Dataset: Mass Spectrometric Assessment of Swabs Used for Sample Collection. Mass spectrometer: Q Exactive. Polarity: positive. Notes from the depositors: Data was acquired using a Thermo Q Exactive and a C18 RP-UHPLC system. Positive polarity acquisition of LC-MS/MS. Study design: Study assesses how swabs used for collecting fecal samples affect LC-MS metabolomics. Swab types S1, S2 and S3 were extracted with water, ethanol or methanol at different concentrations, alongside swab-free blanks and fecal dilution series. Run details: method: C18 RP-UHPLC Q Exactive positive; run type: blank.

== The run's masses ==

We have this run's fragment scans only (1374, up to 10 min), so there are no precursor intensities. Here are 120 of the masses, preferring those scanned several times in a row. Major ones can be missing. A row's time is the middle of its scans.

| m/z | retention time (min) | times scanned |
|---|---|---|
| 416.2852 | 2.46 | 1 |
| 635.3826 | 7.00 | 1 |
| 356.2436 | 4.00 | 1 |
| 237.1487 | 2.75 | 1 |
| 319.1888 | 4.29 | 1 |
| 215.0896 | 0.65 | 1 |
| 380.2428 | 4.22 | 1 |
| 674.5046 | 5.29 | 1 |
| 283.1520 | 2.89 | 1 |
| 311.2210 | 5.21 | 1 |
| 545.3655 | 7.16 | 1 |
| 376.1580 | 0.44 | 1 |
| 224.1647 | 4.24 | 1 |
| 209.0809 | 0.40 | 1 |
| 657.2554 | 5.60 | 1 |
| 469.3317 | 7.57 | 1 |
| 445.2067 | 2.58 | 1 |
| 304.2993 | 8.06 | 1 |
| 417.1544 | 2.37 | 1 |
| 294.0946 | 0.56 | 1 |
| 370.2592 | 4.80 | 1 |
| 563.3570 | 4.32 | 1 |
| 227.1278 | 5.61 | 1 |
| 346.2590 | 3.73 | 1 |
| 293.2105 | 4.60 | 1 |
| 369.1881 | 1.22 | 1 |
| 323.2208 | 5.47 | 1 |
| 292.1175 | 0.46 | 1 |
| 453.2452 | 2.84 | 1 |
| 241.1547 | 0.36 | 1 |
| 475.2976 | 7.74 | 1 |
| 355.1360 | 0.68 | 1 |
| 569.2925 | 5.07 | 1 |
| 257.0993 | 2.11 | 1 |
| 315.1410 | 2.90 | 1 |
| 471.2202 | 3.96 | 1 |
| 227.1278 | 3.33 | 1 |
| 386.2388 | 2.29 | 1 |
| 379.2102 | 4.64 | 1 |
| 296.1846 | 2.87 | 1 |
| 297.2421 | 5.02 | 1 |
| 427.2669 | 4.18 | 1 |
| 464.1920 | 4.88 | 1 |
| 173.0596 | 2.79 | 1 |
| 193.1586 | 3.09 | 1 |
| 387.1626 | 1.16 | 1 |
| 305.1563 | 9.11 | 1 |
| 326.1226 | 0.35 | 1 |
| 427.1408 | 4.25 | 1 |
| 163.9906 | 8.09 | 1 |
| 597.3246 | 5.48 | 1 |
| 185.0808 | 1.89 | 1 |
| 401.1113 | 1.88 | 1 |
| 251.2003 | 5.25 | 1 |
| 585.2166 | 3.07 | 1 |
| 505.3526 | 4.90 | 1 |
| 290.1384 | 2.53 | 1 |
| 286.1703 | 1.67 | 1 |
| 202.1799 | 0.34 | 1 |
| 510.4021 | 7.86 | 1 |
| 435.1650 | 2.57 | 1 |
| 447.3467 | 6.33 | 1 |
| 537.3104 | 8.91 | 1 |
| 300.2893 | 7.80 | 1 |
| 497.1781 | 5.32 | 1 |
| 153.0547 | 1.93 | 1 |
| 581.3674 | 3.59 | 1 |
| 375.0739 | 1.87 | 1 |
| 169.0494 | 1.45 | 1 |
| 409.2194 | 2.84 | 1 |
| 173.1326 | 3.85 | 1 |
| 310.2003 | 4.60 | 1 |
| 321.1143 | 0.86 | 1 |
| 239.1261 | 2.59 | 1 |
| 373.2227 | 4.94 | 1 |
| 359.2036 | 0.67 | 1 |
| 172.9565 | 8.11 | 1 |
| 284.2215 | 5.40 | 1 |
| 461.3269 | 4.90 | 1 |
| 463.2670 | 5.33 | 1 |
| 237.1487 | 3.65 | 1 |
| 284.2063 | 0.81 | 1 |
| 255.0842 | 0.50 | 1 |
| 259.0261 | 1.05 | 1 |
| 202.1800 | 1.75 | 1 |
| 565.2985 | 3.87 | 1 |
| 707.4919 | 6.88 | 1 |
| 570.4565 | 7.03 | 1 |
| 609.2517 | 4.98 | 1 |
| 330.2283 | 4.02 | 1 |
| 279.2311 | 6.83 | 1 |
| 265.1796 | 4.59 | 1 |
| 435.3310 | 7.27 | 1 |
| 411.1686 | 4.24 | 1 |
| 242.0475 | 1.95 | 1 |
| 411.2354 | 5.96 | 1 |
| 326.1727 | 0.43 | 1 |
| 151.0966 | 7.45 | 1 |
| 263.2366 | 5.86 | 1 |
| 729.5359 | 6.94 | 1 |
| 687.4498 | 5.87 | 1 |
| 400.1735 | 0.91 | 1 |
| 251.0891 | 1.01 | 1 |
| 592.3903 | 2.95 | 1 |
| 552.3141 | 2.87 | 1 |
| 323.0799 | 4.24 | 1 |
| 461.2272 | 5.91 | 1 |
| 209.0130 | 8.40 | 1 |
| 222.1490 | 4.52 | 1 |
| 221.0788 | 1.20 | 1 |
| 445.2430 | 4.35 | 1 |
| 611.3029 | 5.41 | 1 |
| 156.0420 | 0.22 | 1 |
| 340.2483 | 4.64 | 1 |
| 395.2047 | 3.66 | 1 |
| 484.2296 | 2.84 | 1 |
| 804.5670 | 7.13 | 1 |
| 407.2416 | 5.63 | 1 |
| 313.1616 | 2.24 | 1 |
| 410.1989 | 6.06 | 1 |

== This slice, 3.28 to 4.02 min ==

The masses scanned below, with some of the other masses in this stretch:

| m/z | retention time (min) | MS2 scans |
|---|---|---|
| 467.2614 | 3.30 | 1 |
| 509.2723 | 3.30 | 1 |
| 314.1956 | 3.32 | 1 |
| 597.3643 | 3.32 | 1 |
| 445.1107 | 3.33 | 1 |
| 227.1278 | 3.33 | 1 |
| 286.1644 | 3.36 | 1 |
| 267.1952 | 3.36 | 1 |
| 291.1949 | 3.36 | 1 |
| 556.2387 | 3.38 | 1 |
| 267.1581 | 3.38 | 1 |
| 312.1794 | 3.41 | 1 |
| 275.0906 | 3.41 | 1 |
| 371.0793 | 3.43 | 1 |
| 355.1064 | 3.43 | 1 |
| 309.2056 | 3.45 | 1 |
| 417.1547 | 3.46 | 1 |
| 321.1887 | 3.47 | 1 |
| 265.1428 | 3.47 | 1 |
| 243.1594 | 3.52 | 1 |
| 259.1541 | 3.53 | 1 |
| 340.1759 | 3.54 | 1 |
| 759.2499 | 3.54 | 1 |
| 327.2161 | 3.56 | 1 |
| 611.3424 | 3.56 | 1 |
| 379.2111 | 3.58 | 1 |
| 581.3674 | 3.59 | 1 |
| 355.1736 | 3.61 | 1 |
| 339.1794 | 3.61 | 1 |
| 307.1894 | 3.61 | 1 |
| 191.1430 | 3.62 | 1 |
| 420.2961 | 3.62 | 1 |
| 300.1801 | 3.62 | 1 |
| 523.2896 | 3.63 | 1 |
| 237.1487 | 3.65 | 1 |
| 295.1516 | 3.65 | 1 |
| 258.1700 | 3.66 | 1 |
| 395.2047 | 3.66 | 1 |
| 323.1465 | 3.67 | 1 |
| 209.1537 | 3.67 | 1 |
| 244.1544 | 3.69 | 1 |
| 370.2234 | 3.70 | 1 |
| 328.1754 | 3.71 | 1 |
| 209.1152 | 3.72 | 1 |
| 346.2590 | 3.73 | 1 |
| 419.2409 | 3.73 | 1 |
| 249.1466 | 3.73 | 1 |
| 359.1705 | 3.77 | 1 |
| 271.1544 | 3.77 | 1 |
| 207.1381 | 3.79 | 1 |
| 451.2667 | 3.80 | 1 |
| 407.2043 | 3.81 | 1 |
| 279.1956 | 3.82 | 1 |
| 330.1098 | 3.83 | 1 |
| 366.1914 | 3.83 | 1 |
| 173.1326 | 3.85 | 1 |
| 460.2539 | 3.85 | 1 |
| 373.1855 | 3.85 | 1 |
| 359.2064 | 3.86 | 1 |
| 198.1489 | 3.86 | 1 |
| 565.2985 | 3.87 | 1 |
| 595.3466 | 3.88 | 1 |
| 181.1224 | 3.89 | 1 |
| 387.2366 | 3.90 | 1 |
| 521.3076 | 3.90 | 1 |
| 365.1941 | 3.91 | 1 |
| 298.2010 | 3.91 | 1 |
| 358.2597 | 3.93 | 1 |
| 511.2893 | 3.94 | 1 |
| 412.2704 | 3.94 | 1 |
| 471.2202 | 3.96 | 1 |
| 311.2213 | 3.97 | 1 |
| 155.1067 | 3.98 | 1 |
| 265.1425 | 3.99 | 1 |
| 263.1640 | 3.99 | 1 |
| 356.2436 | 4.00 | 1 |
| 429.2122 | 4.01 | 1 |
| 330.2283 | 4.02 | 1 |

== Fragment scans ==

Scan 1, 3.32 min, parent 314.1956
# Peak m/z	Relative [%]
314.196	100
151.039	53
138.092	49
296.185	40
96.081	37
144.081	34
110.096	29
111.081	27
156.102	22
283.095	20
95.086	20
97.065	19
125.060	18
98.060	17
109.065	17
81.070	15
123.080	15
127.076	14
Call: The ion is C16H28NO5+.
Annotated peaks: 81.070: C6H9+; 95.086: C7H11+; 96.081: C6H10N+; 97.065: C6H9O+; 98.060: C5H8NO+; 109.065: C7H9O+; 110.096: C7H12N+; 111.081: C7H11O+; 123.080: C8H11O+; 125.060: C7H9O2+; 127.076: C7H11O2+; 138.092: C8H12NO+; 144.081: C10H10N+; 151.039: C8H7O3+; 156.102: C8H14NO2+; 296.185: C16H26NO4+ (loss of H2O); 314.196: C16H28NO5+ (precursor)

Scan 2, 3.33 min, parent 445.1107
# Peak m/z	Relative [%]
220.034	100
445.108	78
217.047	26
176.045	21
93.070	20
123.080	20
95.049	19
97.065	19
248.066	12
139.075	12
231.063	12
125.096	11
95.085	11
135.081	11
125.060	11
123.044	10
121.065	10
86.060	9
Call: Likely formula C20H22O10 ([M+Na]+, ion C20H22NaO10+).
Possible structures for C20H22O10 [M+Na]+ (probability): COc1cc(C(=O)C(CO)Oc2c(OC)cc(C(=O)O)cc2OC)cc(OC)c1O, p=0.49; other, p=0.51
Annotated peaks: 93.070: C7H9+; 95.049: C6H7O+; 95.085: C7H11+; 97.065: C6H9O+; 121.065: C8H9O+; 123.044: C7H7O2+; 123.080: C8H11O+; 125.060: C7H9O2+; 125.096: C8H13O+; 135.081: C9H11O+; 139.075: C8H11O2+; 176.045: C8H9NaO3+•; 217.047: C10H10NaO4+; 220.034: C9H9NaO5+•; 231.063: C11H12NaO4+; 248.066: C11H13NaO5+•; 445.108: C20H22NaO10+ (precursor)

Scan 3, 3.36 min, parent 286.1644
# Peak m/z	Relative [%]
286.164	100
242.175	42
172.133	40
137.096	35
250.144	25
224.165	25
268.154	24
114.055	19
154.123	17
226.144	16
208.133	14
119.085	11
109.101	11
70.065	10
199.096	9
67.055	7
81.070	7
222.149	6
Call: The ion is C14H24NO5+.
Annotated peaks: 67.055: C5H7+; 70.065: C4H8N+; 81.070: C6H9+; 109.101: C8H13+; 114.055: C5H8NO2+; 119.085: C9H11+; 137.096: C9H13O+; 154.123: C9H16NO+; 172.133: C9H18NO2+; 199.096: C10H15O4+ (loss of C4H9NO); 208.133: C12H18NO2+ (loss of C2H6O3); 222.149: C13H20NO2+ (loss of CH2O2 + H2O); 224.165: C13H22NO2+ (loss of CH2O3); 226.144: C12H20NO3+ (loss of C2H4O2); 242.175: C13H24NO3+ (loss of CO2); 250.144: C14H20NO3+ (loss of 2 H2O); 268.154: C14H22NO4+ (loss of H2O); 286.164: C14H24NO5+ (precursor)

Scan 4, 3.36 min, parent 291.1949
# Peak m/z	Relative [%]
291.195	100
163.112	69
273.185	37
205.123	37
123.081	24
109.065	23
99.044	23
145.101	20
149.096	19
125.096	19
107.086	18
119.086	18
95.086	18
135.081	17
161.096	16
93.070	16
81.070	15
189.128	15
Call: Level 3: related to the [M+H-2H2O]+ ion of Dihydroartemisinin, CC1CCC2C(C)C(O)OC3OC4(C)CCC1C32OO4, with +C3H6 (+42.0470 Da). (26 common, 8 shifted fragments) Ion formula C18H27O3+. Treat the relationship as a lead only.
Annotated peaks: 81.070: C6H9+; 93.070: C7H9+; 95.086: C7H11+; 107.086: C8H11+; 109.065: C7H9O+; 119.086: C9H11+; 123.081: C8H11O+; 125.096: C8H13O+; 135.081: C9H11O+; 145.101: C11H13+; 149.096: C10H13O+; 161.096: C11H13O+; 163.112: C11H15O+; 189.128: C13H17O+; 273.185: C18H25O2+ (loss of H2O); 291.195: C18H27O3+ (precursor)

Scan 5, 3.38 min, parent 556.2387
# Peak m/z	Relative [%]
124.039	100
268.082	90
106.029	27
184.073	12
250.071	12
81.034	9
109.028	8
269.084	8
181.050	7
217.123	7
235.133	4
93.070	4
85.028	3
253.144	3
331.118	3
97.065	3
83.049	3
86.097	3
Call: Tentative composition C26H38NO12+. This ion alone may not settle the call.
Annotated peaks: 81.034: C5H5O+; 106.029: C6H4NO+; 109.028: C6H5O2+; 124.039: C6H6NO2+; 181.050: C9H9O4+; 217.123: C14H17O2+; 250.071: C12H12NO5+; 268.082: C12H14NO6+

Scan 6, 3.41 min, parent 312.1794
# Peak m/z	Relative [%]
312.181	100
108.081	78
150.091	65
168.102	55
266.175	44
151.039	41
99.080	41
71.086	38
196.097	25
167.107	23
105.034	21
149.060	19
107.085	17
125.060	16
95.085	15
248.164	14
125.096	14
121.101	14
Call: Tentative composition C16H26NO5+.
Annotated peaks: 71.086: C5H11+; 95.085: C7H11+; 99.080: C6H11O+; 105.034: C7H5O+; 107.085: C8H11+; 108.081: C7H10N+; 121.101: C9H13+; 125.060: C7H9O2+; 125.096: C8H13O+; 149.060: C9H9O2+; 150.091: C9H12NO+; 151.039: C8H7O3+; 167.107: C10H15O2+; 168.102: C9H14NO2+; 196.097: C10H14NO3+; 248.164: C15H22NO2+ (loss of CH2O2 + H2O); 266.175: C15H24NO3+ (loss of CH2O2); 312.181: C16H26NO5+ (precursor)

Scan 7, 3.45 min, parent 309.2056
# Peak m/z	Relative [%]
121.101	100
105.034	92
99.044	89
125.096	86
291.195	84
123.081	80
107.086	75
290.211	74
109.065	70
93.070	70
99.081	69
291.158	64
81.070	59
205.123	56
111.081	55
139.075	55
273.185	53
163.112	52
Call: The ion is C18H29O4+.
Annotated peaks: 81.070: C6H9+; 93.070: C7H9+; 99.044: C5H7O2+; 99.081: C6H11O+; 105.034: C7H5O+; 107.086: C8H11+; 109.065: C7H9O+; 111.081: C7H11O+; 121.101: C9H13+; 123.081: C8H11O+; 125.096: C8H13O+; 139.075: C8H11O2+; 163.112: C11H15O+; 205.123: C13H17O2+; 273.185: C18H25O2+ (loss of 2 H2O); 291.195: C18H27O3+ (loss of H2O)

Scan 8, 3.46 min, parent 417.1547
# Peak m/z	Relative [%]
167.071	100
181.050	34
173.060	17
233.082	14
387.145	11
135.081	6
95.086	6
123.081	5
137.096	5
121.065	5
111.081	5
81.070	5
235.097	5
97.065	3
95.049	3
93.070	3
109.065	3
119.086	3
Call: The ion is C22H25O8+.
Annotated peaks: 81.070: C6H9+; 95.086: C7H11+; 111.081: C7H11O+; 121.065: C8H9O+; 123.081: C8H11O+; 135.081: C9H11O+; 137.096: C9H13O+; 167.071: C9H11O3+; 173.060: C11H9O2+; 181.050: C9H9O4+; 233.082: C13H13O4+; 235.097: C13H15O4+; 387.145: C21H23O7+ (loss of CH2O)

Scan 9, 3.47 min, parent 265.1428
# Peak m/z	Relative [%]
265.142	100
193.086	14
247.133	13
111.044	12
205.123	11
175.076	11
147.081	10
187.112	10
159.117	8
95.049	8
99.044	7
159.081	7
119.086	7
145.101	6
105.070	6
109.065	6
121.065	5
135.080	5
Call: The ion is C15H21O4+.
Annotated peaks: 95.049: C6H7O+; 99.044: C5H7O2+; 105.070: C8H9+; 109.065: C7H9O+; 111.044: C6H7O2+; 119.086: C9H11+; 121.065: C8H9O+; 135.080: C9H11O+; 145.101: C11H13+; 147.081: C10H11O+; 159.081: C11H11O+; 159.117: C12H15+; 175.076: C11H11O2+ (loss of C4H10O2); 187.112: C13H15O+ (loss of C2H6O3); 193.086: C11H13O3+ (loss of C4H8O); 205.123: C13H17O2+ (loss of C2H4O2); 247.133: C15H19O3+ (loss of H2O); 265.142: C15H21O4+ (precursor)

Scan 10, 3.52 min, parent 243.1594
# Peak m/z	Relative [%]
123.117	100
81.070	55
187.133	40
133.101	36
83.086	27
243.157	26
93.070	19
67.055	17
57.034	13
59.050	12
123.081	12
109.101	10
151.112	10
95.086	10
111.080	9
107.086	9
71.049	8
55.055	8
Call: Likely formula C13H22O4 ([M+H]+, ion C13H23O4+).
Annotated peaks: 55.055: C4H7+; 57.034: C3H5O+; 59.050: C3H7O+; 67.055: C5H7+; 71.049: C4H7O+; 81.070: C6H9+; 83.086: C6H11+; 93.070: C7H9+; 95.086: C7H11+; 107.086: C8H11+; 109.101: C8H13+; 111.080: C7H11O+; 123.081: C8H11O+; 123.117: C9H15+; 133.101: C10H13+; 151.112: C10H15O+ (loss of C3H8O3); 187.133: C10H19O3+ (loss of C3H4O); 243.157: C13H23O4+ (precursor)

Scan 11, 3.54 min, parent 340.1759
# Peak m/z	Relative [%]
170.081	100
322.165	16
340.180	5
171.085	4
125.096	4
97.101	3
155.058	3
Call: Tentative composition C17H26NO6+.
Annotated peaks: 125.096: C8H13O+; 170.081: C8H12NO3+; 322.165: C17H24NO5+ (loss of H2O); 340.180: C17H26NO6+ (precursor)

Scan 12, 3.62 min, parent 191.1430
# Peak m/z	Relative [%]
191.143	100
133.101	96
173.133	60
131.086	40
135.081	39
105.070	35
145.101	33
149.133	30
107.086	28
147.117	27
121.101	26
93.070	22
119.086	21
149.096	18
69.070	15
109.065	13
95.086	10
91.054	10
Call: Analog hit: Dihydrojasmonic Acid | CCCCCC1C(=O)CCC1CC(=O)O | [M+H-2H2O]+ | delta +14.0157 | +CH2. 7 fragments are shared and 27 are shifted. Ion formula C13H19O+. Reads as one more CH2 (methylated form or homolog). The scaffold is a hypothesis.
Annotated peaks: 69.070: C5H9+; 91.054: C7H7+; 93.070: C7H9+ (loss of C6H10O); 95.086: C7H11+ (loss of C6H8O); 105.070: C8H9+ (loss of C5H10O); 107.086: C8H11+ (loss of C5H8O); 109.065: C7H9O+ (loss of C6H10); 119.086: C9H11+ (loss of C4H8O); 121.101: C9H13+ (loss of C4H6O); 131.086: C10H11+ (loss of C3H8O); 133.101: C10H13+ (loss of C3H6O); 135.081: C9H11O+ (loss of C4H8); 145.101: C11H13+ (loss of C2H6O); 147.117: C11H15+ (loss of C2H4O); 149.096: C10H13O+ (loss of C3H6); 149.133: C11H17+ (loss of C2H2O); 173.133: C13H17+ (loss of H2O); 191.143: C13H19O+ (precursor)

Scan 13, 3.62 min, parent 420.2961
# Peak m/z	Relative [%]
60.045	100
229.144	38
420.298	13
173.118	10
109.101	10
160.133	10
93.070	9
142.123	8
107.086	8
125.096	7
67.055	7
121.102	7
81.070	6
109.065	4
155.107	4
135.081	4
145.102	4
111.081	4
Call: Candidate ion formulas, none certain: C21H42NO7+ 0.57. Assuming C21H42NO7+: assigned ions: 229.144 C12H21O4+, 173.118 C9H17O3+, 160.133 C8H18NO2+, 155.107 C9H15O2+, 145.102 C11H13+, 135.081 C9H11O+, 125.096 C8H13O+, 121.102 C9H13+, 111.081 C7H11O+, 109.101 C8H13+, 109.065 C7H9O+, 107.086 C8H11+, 93.070 C7H9+, 81.070 C6H9+, 67.055 C5H7+. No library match.

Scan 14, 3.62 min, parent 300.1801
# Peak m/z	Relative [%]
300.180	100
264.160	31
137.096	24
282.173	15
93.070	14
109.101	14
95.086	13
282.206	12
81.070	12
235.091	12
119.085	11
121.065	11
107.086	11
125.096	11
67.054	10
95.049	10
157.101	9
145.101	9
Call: The ion is C15H26NO5+.
Annotated peaks: 67.054: C5H7+; 81.070: C6H9+; 93.070: C7H9+; 95.049: C6H7O+; 95.086: C7H11+; 107.086: C8H11+; 109.101: C8H13+; 119.085: C9H11+; 121.065: C8H9O+; 125.096: C8H13O+; 137.096: C9H13O+; 145.101: C11H13+; 157.101: C12H13+; 264.160: C15H22NO3+ (loss of 2 H2O); 300.180: C15H26NO5+ (precursor)

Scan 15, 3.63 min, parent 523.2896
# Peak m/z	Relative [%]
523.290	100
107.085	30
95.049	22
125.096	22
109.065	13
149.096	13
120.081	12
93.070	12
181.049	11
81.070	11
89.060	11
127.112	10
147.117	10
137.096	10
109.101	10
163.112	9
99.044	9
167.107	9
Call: By mass alone: 163.112 C11H15O+, 149.096 C10H13O+, 147.117 C11H15+, 137.096 C9H13O+, 127.112 C8H15O+, 125.096 C8H13O+, 120.081 C8H10N+, 109.101 C8H13+, 109.065 C7H9O+, 107.085 C8H11+, 95.049 C6H7O+, 93.070 C7H9+, 89.060 C4H9O2+, 81.070 C6H9+. No formula scored well. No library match.

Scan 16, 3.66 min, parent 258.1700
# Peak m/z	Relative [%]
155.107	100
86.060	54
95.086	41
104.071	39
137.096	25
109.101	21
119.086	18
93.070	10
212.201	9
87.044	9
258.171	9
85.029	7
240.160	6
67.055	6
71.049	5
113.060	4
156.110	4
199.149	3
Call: Likely formula C13H23NO4 ([M+H]+, ion C13H24NO4+).
Annotated peaks: 67.055: C5H7+; 71.049: C4H7O+; 85.029: C4H5O2+; 86.060: C4H8NO+; 87.044: C4H7O2+; 93.070: C7H9+; 95.086: C7H11+; 104.071: C4H10NO2+; 109.101: C8H13+; 113.060: C6H9O2+; 119.086: C9H11+; 137.096: C9H13O+; 155.107: C9H15O2+; 240.160: C13H22NO3+ (loss of H2O); 258.171: C13H24NO4+ (precursor)

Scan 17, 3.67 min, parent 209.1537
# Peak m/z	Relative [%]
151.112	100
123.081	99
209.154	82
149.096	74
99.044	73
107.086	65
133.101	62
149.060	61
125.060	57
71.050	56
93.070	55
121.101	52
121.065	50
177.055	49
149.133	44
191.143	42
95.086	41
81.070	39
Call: The ion is C13H21O2+.
Annotated peaks: 71.050: C4H7O+; 81.070: C6H9+; 93.070: C7H9+; 95.086: C7H11+; 99.044: C5H7O2+; 107.086: C8H11+; 121.065: C8H9O+ (loss of C5H12O); 121.101: C9H13+ (loss of C4H8O2); 123.081: C8H11O+ (loss of C5H10O); 125.060: C7H9O2+ (loss of C6H12); 133.101: C10H13+ (loss of C3H8O2); 149.096: C10H13O+ (loss of C3H8O); 149.133: C11H17+ (loss of C2H4O2); 151.112: C10H15O+ (loss of C3H6O); 191.143: C13H19O+ (loss of H2O); 209.154: C13H21O2+ (precursor)

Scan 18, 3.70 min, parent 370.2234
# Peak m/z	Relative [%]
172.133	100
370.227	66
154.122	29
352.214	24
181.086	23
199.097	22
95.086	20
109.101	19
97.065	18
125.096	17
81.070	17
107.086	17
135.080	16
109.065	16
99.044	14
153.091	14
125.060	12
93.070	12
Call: Precursor loses H2O to 352.214. Candidate ion formulas, none certain: C19H32NO6+ 0.58. Assuming C19H32NO6+: peaks explained: 199.097 C10H15O4+, 181.086 C10H13O3+, 172.133 C9H18NO2+, 154.122 C9H16NO+, 153.091 C9H13O2+, 135.080 C9H11O+, 125.096 C8H13O+, 125.060 C7H9O2+, 109.101 C8H13+, 109.065 C7H9O+, 107.086 C8H11+, 99.044 C5H7O2+, 97.065 C6H9O+, 95.086 C7H11+, 93.070 C7H9+, 81.070 C6H9+. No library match.

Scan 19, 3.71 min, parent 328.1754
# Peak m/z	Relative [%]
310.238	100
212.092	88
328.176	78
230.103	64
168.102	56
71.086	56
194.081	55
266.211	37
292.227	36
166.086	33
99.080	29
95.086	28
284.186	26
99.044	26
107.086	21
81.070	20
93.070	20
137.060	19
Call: Tentative composition C16H26NO6+.
Annotated peaks: 71.086: C5H11+; 81.070: C6H9+; 93.070: C7H9+; 95.086: C7H11+; 99.044: C5H7O2+; 99.080: C6H11O+; 107.086: C8H11+; 137.060: C8H9O2+; 166.086: C9H12NO2+; 168.102: C9H14NO2+; 194.081: C10H12NO3+; 212.092: C10H14NO4+; 230.103: C10H16NO5+ (loss of C6H10O); 284.186: C15H26NO4+ (loss of CO2); 328.176: C16H26NO6+ (precursor)

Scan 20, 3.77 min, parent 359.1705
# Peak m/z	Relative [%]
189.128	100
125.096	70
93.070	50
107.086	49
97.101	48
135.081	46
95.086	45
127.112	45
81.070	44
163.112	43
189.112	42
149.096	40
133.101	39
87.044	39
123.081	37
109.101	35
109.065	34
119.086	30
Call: Likely formula C17H26O8 ([M+H]+, ion C17H27O8+).
Annotated peaks: 81.070: C6H9+; 87.044: C4H7O2+; 93.070: C7H9+; 95.086: C7H11+; 97.101: C7H13+; 107.086: C8H11+; 109.065: C7H9O+; 109.101: C8H13+; 119.086: C9H11+; 123.081: C8H11O+; 125.096: C8H13O+; 127.112: C8H15O+; 133.101: C10H13+; 135.081: C9H11O+; 149.096: C10H13O+; 163.112: C11H15O+; 189.112: C9H17O4+; 189.128: C13H17O+

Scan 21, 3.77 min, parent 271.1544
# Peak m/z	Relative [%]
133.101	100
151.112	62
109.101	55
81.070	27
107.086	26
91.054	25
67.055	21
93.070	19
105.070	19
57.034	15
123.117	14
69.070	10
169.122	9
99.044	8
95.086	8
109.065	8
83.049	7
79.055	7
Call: The ion is C14H23O5+.
Annotated peaks: 57.034: C3H5O+; 67.055: C5H7+; 69.070: C5H9+; 79.055: C6H7+; 81.070: C6H9+; 83.049: C5H7O+; 91.054: C7H7+; 93.070: C7H9+; 95.086: C7H11+; 99.044: C5H7O2+; 105.070: C8H9+; 107.086: C8H11+; 109.065: C7H9O+; 109.101: C8H13+; 123.117: C9H15+; 133.101: C10H13+; 151.112: C10H15O+; 169.122: C10H17O2+

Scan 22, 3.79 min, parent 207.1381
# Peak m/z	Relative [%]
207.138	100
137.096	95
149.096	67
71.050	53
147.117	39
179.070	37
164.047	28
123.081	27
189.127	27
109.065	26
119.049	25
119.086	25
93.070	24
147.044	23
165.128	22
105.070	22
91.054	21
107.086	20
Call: The ion is C13H19O2+.
Annotated peaks: 71.050: C4H7O+; 91.054: C7H7+; 93.070: C7H9+; 105.070: C8H9+; 107.086: C8H11+; 109.065: C7H9O+ (loss of C6H10O); 119.049: C8H7O+ (loss of C5H12O); 119.086: C9H11+ (loss of C4H8O2); 123.081: C8H11O+ (loss of C5H8O); 137.096: C9H13O+ (loss of C4H6O); 147.117: C11H15+ (loss of C2H4O2); 149.096: C10H13O+ (loss of C3H6O); 165.128: C11H17O+ (loss of C2H2O); 189.127: C13H17O+ (loss of H2O); 207.138: C13H19O2+ (precursor)

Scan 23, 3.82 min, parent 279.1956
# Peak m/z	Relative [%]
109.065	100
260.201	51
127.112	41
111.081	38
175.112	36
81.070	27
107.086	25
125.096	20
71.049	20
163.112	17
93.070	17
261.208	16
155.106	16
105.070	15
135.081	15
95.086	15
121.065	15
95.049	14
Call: The ion is C17H27O3+.
Annotated peaks: 71.049: C4H7O+; 81.070: C6H9+; 93.070: C7H9+; 95.049: C6H7O+; 95.086: C7H11+; 105.070: C8H9+; 107.086: C8H11+; 109.065: C7H9O+; 111.081: C7H11O+; 121.065: C8H9O+; 125.096: C8H13O+; 127.112: C8H15O+; 135.081: C9H11O+; 155.106: C9H15O2+; 163.112: C11H15O+; 175.112: C12H15O+

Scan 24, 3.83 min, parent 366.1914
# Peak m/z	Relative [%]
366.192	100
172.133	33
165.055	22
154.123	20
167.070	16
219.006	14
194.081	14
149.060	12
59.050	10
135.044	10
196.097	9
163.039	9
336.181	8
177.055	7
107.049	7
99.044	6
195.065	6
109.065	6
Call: Tentative composition C19H28NO6+.
Annotated peaks: 59.050: C3H7O+; 99.044: C5H7O2+; 107.049: C7H7O+; 109.065: C7H9O+; 135.044: C8H7O2+; 149.060: C9H9O2+; 154.123: C9H16NO+; 163.039: C9H7O3+; 165.055: C9H9O3+; 167.070: C9H11O3+; 172.133: C9H18NO2+; 177.055: C10H9O3+; 194.081: C10H12NO3+; 195.065: C10H11O4+; 196.097: C10H14NO3+; 336.181: C18H26NO5+ (loss of CH2O); 366.192: C19H28NO6+ (precursor)

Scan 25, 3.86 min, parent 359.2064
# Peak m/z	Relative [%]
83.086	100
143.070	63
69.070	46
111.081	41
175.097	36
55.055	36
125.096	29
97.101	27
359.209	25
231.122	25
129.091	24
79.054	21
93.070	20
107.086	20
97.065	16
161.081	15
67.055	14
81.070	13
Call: Tentative composition C18H31O7+.
Possible structures for C18H30O7 [M+H]+ (probability): 9-[(8-carboxyoctanoyl)oxy]-9-oxononanoic acid, O=C(O)CCCCCCCC(=O)OC(=O)CCCCCCCC(=O)O, p=0.16; other, p=0.84
Annotated peaks: 55.055: C4H7+; 67.055: C5H7+; 69.070: C5H9+; 79.054: C6H7+; 81.070: C6H9+; 83.086: C6H11+; 93.070: C7H9+; 97.065: C6H9O+; 97.101: C7H13+; 107.086: C8H11+; 111.081: C7H11O+; 125.096: C8H13O+; 129.091: C7H13O2+; 143.070: C7H11O3+; 161.081: C7H13O4+; 175.097: C8H15O4+; 231.122: C11H19O5+; 359.209: C18H31O7+ (precursor)

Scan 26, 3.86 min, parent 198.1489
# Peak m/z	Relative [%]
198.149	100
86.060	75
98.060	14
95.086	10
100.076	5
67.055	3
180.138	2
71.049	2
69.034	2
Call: The ion is C11H20NO2+.
Annotated peaks: 86.060: C4H8NO+; 95.086: C7H11+; 98.060: C5H8NO+; 100.076: C5H10NO+ (loss of C6H10O); 198.149: C11H20NO2+ (precursor)

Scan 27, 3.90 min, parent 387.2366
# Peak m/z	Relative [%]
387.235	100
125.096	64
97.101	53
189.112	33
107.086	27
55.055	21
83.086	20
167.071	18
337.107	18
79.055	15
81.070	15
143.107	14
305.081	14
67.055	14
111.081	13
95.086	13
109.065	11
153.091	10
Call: By mass alone: 167.071 C9H11O3+, 143.107 C8H15O2+, 125.096 C8H13O+, 111.081 C7H11O+, 109.065 C7H9O+, 107.086 C8H11+, 97.101 C7H13+, 95.086 C7H11+, 83.086 C6H11+, 81.070 C6H9+, 79.055 C6H7+, 67.055 C5H7+, 55.055 C4H7+. Candidate ion formulas, none certain: C20H35O7+ 0.47. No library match.

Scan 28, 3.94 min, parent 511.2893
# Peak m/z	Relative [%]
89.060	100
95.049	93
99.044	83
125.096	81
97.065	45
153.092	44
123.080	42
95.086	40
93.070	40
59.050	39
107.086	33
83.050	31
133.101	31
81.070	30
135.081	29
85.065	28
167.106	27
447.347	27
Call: Tentative composition C27H43O9+.
Annotated peaks: 59.050: C3H7O+; 81.070: C6H9+; 83.050: C5H7O+; 85.065: C5H9O+; 89.060: C4H9O2+; 93.070: C7H9+; 95.049: C6H7O+; 95.086: C7H11+; 97.065: C6H9O+; 99.044: C5H7O2+; 107.086: C8H11+; 123.080: C8H11O+; 125.096: C8H13O+; 133.101: C10H13+; 135.081: C9H11O+; 153.092: C9H13O2+; 167.106: C10H15O2+

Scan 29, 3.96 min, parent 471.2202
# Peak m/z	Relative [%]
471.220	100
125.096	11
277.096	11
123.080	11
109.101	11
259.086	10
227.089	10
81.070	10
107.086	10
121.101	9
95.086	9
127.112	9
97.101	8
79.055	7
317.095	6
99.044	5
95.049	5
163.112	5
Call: Tentative composition C21H36NaO10+. This ion alone may not settle the call.
Annotated peaks: 79.055: C6H7+; 81.070: C6H9+; 95.049: C6H7O+; 95.086: C7H11+; 97.101: C7H13+; 99.044: C5H7O2+; 107.086: C8H11+; 109.101: C8H13+; 121.101: C9H13+; 123.080: C8H11O+; 125.096: C8H13O+; 127.112: C8H15O+; 163.112: C11H15O+; 227.089: C9H16NaO5+; 471.220: C21H36NaO10+ (precursor)

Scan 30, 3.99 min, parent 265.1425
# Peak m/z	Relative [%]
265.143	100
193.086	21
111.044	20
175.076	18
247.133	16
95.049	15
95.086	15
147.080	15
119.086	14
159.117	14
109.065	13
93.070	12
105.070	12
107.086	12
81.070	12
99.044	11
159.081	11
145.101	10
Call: The ion is C15H21O4+.
Annotated peaks: 81.070: C6H9+; 93.070: C7H9+; 95.049: C6H7O+; 95.086: C7H11+; 99.044: C5H7O2+; 105.070: C8H9+; 107.086: C8H11+; 109.065: C7H9O+; 111.044: C6H7O2+; 119.086: C9H11+; 145.101: C11H13+; 147.080: C10H11O+; 159.081: C11H11O+; 159.117: C12H15+; 175.076: C11H11O2+ (loss of C4H10O2); 193.086: C11H13O3+ (loss of C4H8O); 247.133: C15H19O3+ (loss of H2O); 265.143: C15H21O4+ (precursor)

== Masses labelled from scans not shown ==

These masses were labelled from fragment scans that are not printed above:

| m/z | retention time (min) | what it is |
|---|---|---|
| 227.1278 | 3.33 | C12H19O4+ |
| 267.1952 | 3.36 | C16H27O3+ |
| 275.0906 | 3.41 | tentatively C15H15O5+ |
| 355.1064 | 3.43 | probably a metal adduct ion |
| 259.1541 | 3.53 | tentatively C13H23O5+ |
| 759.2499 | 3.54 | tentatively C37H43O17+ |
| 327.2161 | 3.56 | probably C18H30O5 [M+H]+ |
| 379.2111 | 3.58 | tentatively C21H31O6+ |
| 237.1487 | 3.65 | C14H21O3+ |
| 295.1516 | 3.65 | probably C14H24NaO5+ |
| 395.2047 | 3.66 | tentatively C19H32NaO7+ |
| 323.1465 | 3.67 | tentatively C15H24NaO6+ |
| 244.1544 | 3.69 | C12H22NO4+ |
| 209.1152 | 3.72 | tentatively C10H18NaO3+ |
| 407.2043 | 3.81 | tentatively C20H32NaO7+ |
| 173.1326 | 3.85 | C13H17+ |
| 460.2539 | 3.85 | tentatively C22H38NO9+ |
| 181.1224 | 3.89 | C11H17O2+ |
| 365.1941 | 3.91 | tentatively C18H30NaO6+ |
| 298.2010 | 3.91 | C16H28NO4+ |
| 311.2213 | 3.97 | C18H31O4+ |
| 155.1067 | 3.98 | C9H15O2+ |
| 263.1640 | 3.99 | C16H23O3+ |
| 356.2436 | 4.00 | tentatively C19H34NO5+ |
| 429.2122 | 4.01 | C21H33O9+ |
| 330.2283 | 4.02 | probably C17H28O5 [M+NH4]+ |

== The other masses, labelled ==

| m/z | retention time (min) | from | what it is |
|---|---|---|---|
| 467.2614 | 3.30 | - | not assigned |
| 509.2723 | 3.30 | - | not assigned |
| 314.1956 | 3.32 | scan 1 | C16H28NO5+ |
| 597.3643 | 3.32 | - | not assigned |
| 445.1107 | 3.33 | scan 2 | probably C20H22O10 [M+Na]+ |
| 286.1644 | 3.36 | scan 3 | C14H24NO5+ |
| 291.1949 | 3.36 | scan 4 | C18H27O3+ |
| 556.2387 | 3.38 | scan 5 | tentatively C26H38NO12+ |
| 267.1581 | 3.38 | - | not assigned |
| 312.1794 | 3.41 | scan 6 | tentatively C16H26NO5+ |
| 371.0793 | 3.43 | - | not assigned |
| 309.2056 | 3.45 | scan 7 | C18H29O4+ |
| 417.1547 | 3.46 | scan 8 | C22H25O8+ |
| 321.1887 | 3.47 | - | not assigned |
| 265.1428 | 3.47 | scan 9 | C15H21O4+ |
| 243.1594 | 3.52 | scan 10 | probably C13H22O4 [M+H]+ |
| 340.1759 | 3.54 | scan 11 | tentatively C17H26NO6+ |
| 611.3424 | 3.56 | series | likely a PEG-type polymer or detergent, one of a series with steps of C2H4O |
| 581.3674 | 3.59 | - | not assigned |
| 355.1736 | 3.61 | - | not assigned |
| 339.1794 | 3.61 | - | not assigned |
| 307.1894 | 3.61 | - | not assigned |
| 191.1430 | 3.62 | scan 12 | C13H19O+ |
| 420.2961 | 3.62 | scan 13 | not assigned |
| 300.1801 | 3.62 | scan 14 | C15H26NO5+ |
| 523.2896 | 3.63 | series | likely a PEG-type polymer or detergent, one of a series with steps of C2H4O |
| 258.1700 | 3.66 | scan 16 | probably C13H23NO4 [M+H]+ |
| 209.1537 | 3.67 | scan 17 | C13H21O2+ |
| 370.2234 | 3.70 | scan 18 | not assigned |
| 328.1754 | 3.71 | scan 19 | tentatively C16H26NO6+ |
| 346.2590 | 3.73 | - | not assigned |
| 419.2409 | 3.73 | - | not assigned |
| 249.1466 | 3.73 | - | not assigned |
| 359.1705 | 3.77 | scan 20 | probably C17H26O8 [M+H]+ |
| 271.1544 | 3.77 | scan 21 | C14H23O5+ |
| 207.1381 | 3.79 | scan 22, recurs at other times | C13H19O2+ (perhaps background, or a peak's tail) |
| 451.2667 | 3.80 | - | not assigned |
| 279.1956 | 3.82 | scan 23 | C17H27O3+ |
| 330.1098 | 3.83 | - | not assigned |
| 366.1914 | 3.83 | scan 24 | tentatively C19H28NO6+ |
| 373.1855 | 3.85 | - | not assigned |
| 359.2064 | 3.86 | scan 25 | tentatively C18H31O7+ |
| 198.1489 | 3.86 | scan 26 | C11H20NO2+ |
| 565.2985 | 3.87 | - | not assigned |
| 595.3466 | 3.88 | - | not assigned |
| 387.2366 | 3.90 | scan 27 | not assigned |
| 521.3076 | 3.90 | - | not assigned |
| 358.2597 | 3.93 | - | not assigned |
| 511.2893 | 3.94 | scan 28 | tentatively C27H43O9+ |
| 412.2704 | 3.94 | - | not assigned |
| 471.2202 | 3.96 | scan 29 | tentatively C21H36NaO10+ |
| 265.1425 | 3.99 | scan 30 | C15H21O4+ |